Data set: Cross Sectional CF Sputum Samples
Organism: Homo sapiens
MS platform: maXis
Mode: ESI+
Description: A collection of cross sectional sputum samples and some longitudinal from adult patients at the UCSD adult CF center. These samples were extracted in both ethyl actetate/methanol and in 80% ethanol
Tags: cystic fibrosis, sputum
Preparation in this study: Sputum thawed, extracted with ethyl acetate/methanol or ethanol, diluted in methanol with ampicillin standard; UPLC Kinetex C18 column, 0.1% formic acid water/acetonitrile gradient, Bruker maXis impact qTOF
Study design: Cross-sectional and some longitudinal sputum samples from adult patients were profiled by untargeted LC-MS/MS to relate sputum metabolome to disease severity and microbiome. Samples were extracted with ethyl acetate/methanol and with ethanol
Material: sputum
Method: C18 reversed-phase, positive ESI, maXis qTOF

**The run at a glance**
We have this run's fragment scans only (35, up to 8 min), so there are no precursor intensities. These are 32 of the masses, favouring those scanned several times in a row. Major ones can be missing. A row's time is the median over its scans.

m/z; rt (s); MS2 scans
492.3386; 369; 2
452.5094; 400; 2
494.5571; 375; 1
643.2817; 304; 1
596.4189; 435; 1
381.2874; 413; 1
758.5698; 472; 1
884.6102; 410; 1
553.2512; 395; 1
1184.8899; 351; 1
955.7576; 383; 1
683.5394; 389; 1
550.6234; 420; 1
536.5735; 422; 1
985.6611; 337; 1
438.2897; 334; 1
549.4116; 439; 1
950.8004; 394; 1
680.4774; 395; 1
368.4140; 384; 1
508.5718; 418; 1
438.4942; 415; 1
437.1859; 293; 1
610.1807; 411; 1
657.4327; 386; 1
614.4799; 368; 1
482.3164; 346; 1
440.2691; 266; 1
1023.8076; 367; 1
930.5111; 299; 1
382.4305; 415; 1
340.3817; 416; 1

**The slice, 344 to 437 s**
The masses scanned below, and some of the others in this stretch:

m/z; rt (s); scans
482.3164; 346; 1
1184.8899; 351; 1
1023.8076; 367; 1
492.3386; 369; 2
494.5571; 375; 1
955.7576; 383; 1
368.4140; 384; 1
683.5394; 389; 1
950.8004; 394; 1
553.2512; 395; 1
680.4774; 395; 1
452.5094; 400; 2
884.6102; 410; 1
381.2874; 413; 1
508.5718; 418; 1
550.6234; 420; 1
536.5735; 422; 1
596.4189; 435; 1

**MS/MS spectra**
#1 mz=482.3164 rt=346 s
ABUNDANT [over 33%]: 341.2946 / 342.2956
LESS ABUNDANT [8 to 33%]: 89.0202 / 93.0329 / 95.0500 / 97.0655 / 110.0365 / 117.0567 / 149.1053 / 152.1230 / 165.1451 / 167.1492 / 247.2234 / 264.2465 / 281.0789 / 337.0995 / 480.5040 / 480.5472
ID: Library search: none. Formula: undetermined. Fragments with one fitting formula: 97.0655 C6H9O+, 95.0500 C6H7O+.

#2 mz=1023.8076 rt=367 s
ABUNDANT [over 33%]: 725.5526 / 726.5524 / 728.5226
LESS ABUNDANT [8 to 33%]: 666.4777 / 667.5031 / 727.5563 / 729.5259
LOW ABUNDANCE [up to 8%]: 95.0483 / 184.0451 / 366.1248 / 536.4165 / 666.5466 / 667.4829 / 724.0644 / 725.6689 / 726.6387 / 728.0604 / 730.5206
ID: Best ion formula, uncertain: C59H112N2O9P+.

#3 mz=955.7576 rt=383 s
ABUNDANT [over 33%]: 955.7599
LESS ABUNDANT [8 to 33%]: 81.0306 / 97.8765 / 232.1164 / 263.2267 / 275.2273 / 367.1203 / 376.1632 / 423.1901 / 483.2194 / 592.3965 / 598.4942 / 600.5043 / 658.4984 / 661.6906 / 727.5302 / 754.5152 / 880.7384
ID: Best ion formula, uncertain: C57H104NaO9+. Another ion of the same compound would help confirm this.

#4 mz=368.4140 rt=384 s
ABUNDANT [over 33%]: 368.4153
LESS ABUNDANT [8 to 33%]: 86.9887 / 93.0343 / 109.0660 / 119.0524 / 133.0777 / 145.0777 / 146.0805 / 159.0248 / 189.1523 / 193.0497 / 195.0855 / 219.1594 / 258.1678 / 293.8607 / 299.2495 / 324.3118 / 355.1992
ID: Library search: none. Formula: undetermined. Fragments with one fitting formula: 146.0805 C6H12NO3+, 93.0343 C6H5O+.

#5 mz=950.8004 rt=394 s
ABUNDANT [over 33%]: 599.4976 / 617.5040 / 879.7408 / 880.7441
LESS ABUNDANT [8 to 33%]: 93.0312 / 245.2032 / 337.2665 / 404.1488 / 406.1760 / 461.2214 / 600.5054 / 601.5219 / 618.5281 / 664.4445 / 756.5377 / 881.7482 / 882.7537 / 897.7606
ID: Best ion formula, uncertain: C57H108NO9+.

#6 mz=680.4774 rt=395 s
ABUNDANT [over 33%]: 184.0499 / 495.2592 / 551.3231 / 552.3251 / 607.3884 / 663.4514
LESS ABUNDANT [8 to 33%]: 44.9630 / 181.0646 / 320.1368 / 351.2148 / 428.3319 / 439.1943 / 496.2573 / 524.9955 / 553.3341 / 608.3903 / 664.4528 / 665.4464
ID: Best ion formula, uncertain: C42H67NO4P+. This scan alone may not settle the call.

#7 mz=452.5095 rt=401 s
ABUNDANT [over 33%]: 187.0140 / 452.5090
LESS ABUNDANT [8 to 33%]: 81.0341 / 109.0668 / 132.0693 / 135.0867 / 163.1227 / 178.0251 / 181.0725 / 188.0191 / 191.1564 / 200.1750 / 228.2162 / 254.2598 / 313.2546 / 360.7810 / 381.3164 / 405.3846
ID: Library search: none. Formula: undetermined. Fragments with one fitting formula: 163.1227 C10H15N2+, 81.0341 C5H5O+.

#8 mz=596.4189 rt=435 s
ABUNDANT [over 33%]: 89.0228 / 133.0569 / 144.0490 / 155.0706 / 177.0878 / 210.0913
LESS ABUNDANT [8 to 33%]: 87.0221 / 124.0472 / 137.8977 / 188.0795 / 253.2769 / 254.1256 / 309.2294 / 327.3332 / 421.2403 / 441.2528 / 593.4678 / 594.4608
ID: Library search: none. Formula: undetermined. Fragments with one fitting formula: 155.0706 C8H11O3+, 89.0228 C3H5O3+.

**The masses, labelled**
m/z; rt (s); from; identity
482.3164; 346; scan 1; no label
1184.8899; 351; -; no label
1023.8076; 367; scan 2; tentatively C59H112N2O9P+
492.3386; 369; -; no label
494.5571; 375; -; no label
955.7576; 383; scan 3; tentatively C57H104NaO9+
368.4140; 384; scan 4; no label
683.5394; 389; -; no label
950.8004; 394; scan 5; tentatively C57H108NO9+
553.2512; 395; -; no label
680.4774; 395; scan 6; tentatively C42H67NO4P+
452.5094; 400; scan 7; no label
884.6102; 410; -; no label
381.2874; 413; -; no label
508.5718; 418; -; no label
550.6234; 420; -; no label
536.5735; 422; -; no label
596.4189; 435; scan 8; no label